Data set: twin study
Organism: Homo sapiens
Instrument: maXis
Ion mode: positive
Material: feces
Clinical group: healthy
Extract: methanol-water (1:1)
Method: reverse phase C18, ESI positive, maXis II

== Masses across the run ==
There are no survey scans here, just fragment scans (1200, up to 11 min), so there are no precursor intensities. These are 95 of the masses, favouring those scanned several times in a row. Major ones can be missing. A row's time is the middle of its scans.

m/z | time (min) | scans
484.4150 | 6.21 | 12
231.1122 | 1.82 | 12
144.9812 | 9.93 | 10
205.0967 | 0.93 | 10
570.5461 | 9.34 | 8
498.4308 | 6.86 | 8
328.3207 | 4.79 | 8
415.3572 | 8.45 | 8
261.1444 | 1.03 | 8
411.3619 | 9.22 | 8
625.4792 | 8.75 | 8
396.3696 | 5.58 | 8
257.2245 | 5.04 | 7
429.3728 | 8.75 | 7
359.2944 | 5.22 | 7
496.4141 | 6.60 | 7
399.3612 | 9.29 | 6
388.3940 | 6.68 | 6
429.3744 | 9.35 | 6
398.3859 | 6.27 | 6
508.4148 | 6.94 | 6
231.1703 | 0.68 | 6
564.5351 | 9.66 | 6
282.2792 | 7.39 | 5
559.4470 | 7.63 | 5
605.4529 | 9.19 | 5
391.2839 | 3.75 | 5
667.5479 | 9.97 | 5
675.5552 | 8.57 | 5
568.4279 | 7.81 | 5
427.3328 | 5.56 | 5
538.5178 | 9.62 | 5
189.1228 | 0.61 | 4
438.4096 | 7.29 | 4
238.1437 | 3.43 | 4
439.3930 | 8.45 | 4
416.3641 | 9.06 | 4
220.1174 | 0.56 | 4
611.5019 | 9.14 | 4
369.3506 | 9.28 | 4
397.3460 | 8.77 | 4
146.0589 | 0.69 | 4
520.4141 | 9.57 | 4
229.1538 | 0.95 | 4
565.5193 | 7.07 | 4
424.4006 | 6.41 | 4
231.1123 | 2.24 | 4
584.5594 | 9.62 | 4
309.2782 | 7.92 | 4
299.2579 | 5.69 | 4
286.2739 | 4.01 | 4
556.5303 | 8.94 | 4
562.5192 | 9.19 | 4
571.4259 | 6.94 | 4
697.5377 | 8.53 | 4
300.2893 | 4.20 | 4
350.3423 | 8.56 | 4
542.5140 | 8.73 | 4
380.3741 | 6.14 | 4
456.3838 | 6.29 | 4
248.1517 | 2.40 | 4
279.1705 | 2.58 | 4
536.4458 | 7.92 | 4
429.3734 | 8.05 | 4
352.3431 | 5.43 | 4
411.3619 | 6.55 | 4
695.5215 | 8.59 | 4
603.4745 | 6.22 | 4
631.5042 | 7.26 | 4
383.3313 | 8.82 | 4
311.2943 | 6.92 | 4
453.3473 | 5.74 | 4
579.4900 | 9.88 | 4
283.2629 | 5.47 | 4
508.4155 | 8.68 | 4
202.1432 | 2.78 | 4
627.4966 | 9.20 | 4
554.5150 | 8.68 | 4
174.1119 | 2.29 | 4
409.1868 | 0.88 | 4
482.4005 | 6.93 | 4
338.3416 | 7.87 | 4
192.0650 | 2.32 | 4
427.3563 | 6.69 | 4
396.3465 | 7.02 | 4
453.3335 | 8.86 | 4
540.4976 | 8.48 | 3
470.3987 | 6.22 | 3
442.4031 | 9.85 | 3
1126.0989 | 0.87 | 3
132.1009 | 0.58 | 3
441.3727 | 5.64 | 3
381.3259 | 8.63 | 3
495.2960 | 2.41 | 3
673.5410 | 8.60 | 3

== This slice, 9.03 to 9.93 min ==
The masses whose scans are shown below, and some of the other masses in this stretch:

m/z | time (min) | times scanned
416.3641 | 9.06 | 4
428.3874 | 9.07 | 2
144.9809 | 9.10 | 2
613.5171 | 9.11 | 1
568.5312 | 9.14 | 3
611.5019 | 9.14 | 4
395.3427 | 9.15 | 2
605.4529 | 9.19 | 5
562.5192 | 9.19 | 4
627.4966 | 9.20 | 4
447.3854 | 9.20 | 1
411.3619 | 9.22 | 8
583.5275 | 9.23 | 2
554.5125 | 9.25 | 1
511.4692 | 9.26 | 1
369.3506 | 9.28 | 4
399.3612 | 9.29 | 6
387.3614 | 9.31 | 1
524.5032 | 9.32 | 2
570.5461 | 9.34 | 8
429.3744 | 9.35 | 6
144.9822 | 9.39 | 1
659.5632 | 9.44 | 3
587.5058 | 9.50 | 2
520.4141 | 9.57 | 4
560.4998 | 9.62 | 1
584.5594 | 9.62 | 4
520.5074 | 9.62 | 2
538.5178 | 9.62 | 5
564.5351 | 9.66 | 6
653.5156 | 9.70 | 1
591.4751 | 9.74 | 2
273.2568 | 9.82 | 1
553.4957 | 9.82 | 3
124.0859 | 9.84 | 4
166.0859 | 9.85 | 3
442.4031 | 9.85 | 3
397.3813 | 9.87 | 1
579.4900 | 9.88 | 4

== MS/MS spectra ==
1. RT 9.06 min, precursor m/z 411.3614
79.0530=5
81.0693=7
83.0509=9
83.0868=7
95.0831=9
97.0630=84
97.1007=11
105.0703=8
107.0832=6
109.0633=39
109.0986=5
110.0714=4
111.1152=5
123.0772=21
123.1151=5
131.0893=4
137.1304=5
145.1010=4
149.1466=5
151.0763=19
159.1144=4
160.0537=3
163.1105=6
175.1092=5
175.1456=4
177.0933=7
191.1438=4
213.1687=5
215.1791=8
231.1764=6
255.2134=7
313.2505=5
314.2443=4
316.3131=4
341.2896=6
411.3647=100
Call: By mass alone: 97.1007 C7H13+, 81.0693 C6H9+, 79.0530 C6H7+.

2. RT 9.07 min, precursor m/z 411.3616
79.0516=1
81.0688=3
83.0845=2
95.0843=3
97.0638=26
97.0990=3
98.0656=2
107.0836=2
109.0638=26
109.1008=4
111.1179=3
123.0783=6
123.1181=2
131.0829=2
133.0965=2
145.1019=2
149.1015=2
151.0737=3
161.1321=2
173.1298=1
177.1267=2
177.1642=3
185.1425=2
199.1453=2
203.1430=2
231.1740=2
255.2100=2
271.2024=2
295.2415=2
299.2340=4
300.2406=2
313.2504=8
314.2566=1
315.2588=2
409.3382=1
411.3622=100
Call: Peaks explained: 313.2504 C22H33O+, 109.0638 C7H9O+, 97.0638 C6H9O+. C29H47O+; most likely C29H46O as [M+H]+. No structure assigned. Likely class: Steroids and steroid derivatives.
Structure candidates for C29H46O [M+H]+, most likely first:
  0.21 Stigmasta-4,22-dien-3-one, CCC(C=CC(C)C1CCC2C3CCC4=CC(=O)CCC4(C)C3CCC12C)C(C)C
  0.03 C=C(CCC(C)C1CCC2C3CCC4=CC(=O)CCC4(C)C3CCC12C)C(C)CC
  0.76 something else

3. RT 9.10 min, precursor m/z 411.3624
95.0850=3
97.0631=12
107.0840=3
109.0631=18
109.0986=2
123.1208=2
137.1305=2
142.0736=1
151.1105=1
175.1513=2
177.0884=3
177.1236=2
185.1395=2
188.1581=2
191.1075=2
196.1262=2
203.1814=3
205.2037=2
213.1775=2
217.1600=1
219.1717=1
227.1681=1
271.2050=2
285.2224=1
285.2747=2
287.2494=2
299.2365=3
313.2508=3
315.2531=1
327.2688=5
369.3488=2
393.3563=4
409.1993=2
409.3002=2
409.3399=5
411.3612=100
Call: Tentative composition C29H47O+. This scan alone may not settle the call.

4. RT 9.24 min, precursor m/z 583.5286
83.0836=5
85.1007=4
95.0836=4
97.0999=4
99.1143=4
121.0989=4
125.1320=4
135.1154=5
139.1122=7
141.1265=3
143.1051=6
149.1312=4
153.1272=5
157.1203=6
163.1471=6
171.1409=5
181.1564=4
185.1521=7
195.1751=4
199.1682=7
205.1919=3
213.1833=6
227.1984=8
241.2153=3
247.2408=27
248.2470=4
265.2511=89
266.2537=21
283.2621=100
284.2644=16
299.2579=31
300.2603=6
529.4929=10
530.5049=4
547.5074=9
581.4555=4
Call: The ion is C36H71O5+. Likely class: Fatty Acyls.

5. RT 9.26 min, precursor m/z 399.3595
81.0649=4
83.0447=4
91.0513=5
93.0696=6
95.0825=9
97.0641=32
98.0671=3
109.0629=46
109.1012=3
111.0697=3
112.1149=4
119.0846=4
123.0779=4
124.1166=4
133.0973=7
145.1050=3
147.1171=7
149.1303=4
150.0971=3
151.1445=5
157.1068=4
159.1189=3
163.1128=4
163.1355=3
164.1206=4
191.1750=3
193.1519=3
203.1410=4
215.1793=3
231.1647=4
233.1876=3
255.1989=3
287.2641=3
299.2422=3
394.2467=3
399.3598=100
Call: The ion is C28H47O+. This scan alone may not settle the call.

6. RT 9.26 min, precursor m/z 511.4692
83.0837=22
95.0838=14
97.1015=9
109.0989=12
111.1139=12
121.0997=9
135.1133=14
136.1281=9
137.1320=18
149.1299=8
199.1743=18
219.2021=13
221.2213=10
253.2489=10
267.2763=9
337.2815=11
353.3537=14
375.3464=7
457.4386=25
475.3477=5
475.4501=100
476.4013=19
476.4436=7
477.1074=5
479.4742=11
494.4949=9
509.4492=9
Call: Tentative composition C32H63O4+. This scan alone may not settle the call. Much of the strong signal is not assigned to this ion.

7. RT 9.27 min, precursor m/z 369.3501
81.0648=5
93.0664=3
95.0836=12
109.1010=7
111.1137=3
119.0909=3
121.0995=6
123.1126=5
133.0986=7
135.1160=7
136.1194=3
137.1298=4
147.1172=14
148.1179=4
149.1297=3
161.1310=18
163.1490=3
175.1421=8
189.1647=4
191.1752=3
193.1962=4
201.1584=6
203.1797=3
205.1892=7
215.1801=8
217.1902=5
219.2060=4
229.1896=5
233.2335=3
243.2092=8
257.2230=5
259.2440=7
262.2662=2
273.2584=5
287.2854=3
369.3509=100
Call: Fragments: 243.2092 C18H27+, 161.1310 C12H17+, 109.1010 C8H13+. The ion is C27H45+.

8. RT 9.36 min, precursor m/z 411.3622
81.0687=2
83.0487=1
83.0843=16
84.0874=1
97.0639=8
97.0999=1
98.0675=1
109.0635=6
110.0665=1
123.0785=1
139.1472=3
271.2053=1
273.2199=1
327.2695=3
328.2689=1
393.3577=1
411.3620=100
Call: The ion is C29H47O+. Likely class: Steroids and steroid derivatives.

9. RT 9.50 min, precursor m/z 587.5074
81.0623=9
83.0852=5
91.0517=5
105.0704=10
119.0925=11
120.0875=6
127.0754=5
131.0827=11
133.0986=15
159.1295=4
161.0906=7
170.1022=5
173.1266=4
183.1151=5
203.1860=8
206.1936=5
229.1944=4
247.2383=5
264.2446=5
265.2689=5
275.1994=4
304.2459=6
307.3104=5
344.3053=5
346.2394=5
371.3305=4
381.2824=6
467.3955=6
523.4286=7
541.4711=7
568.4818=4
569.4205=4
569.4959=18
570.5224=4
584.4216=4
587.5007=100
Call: Mass differences fit H2O to 569.4959. By mass alone: 170.1022 C6H12N5O+, 161.0906 C6H13N2O3+, 127.0754 C7H11O2+, 83.0852 C6H11+.

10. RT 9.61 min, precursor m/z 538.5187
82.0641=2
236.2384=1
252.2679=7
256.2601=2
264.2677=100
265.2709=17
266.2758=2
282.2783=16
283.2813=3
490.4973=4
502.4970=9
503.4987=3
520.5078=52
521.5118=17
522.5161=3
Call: Fragments are those of a ceramide. Mass fits Cer 18:1;O2/16:0, C34H67NO3, as [M+H]+. Double-bond positions are not determined.

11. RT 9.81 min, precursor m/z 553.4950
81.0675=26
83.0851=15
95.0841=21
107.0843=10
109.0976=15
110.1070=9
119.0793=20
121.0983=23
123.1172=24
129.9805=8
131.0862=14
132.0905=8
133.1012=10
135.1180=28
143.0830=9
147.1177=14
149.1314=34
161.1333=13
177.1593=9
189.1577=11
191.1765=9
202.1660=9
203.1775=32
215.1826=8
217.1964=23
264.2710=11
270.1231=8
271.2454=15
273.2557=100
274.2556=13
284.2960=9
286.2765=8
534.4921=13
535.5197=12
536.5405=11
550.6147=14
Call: Tentative composition C38H65O2+. This scan alone may not settle the call.

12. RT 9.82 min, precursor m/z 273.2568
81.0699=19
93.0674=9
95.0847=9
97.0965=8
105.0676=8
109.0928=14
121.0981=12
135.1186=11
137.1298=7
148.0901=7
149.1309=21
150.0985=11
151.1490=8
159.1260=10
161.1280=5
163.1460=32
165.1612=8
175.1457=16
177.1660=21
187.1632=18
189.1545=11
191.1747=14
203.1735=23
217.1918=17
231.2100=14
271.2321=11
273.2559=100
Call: Mass differences fit C3H6 to 231.2100. Assigned product ions: 231.2100 C17H27+, 149.1309 C11H17+, 95.0847 C7H11+, 81.0699 C6H9+. The ion is C20H33+.

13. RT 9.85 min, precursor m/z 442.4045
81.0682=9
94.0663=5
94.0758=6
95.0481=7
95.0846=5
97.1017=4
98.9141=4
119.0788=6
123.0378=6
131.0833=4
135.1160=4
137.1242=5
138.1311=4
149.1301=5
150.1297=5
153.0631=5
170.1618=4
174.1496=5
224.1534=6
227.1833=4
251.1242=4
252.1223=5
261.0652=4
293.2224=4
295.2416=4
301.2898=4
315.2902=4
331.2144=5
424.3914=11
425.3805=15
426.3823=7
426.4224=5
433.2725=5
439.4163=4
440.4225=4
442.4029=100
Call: Mass differences fit H2O to 424.3914. Tentative composition C30H52NO+.

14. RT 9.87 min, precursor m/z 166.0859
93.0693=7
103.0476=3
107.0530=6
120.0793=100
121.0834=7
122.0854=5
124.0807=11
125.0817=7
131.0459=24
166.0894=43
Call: Mass differences fit CH2O2 to 120.0793. The ion is C9H12NO2+. This scan alone may not settle the call.
Structure candidates, most likely first:
  0.29 Cinnamic acid, O=C(O)C=Cc1ccccc1 as [M+NH4]+
  0.09 Phenylalanine, NC(Cc1ccccc1)C(=O)O as [M+H]+
  0.62 something else

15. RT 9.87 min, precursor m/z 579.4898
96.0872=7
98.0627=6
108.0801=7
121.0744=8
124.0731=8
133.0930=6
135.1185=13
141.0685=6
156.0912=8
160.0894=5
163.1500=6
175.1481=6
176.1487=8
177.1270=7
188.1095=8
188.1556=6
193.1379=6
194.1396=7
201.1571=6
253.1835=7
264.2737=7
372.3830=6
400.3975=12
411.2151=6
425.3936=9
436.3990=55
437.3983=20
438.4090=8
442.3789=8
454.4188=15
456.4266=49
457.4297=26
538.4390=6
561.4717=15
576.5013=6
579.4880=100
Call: By mass alone: 141.0685 C11H9+, 121.0744 C7H9N2+, 108.0801 C7H10N+.

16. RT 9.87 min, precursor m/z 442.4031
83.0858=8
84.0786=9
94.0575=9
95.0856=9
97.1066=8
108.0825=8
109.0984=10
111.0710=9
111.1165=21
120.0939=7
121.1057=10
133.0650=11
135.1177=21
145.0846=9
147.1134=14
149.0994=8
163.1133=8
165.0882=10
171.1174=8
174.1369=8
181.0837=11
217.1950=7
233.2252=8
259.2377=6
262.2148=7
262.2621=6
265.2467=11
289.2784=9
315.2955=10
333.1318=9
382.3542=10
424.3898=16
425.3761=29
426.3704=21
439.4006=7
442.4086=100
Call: Mass differences fit NH3 to 425.3761, H2O to 424.3898. By mass alone: 111.1165 C8H15+, 95.0856 C7H11+, 83.0858 C6H11+.

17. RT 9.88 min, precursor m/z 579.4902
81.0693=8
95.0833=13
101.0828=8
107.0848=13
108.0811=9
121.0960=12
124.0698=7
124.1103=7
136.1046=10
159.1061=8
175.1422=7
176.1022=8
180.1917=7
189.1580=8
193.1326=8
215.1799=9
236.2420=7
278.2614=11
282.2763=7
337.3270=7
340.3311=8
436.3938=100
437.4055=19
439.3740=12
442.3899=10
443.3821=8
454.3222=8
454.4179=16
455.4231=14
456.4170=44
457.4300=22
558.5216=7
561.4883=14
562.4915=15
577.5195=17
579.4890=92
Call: Candidate ion formulas, none certain: C35H67N2O2S+ 0.63. The first would be C35H66N2O2S as [M+H]+. Under C35H67N2O2S+: assigned ions: 456.4170 C31H54NO+, 437.4055 C27H53N2O2+, 436.3938 C28H54NS+, 121.0960 C4H13N2O2+, 107.0848 C8H11+, 81.0693 C6H9+.

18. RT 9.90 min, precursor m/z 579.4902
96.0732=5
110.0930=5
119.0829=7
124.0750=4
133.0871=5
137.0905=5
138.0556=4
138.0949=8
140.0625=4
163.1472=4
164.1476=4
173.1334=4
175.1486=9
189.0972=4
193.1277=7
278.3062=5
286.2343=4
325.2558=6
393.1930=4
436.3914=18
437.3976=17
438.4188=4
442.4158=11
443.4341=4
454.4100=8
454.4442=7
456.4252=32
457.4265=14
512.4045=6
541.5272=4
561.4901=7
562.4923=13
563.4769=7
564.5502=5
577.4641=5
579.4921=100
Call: By mass alone: 163.1472 C12H19+, 124.0750 C7H10NO+.

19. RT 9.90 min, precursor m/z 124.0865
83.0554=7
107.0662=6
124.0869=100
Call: The ion is C6H10N3+. This scan alone may not settle the call.

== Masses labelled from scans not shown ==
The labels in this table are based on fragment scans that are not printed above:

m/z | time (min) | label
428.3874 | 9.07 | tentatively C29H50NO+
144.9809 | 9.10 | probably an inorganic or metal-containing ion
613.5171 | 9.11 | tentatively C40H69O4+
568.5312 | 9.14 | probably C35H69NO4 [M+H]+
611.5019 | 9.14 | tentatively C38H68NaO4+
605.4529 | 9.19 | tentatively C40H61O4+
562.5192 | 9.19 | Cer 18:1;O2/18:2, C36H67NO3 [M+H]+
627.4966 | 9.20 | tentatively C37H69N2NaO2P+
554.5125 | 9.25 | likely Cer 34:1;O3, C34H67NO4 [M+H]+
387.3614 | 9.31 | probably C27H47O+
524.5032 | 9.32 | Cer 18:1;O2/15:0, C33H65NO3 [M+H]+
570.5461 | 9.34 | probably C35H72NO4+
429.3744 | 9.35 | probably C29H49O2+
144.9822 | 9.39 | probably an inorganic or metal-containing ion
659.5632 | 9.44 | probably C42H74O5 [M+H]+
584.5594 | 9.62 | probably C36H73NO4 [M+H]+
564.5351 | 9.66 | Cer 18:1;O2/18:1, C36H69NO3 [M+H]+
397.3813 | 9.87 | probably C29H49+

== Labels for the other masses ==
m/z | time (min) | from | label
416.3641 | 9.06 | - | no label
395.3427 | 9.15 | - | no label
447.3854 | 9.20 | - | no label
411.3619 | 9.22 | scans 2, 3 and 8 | probably C29H46O [M+H]+
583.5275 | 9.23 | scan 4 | C36H71O5+
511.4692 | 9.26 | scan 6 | tentatively C32H63O4+ (the spectrum may be mixed)
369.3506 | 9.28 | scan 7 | probably C27H45+
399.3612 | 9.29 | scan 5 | probably C28H47O+
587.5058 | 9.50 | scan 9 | no label
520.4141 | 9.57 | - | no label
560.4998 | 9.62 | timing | probably [M+Na]+ of the molecule that gives 538.5178 (Cer 18:1;O2/16:0)
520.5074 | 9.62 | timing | probably [M+H-H2O]+ of the molecule that gives 538.5178 (Cer 18:1;O2/16:0)
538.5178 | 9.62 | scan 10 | Cer 18:1;O2/16:0, C34H67NO3 [M+H]+
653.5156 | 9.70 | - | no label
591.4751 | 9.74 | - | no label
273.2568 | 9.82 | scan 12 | probably C20H33+
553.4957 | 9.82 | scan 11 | tentatively C38H65O2+
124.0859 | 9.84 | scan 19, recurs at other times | probably C6H10N3+ (perhaps background, or a peak's tail)
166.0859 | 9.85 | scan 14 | probably C9H12NO2+
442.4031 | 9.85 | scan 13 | tentatively C30H52NO+
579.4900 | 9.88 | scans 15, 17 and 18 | no label

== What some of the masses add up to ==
- At 9.62 min, 3 masses probably come from one molecule, Cer 18:1;O2/16:0 (C34H67NO3): 538.5178 [M+H]+, 560.4998 [M+Na]+ and 520.5074 [M+H-H2O]+.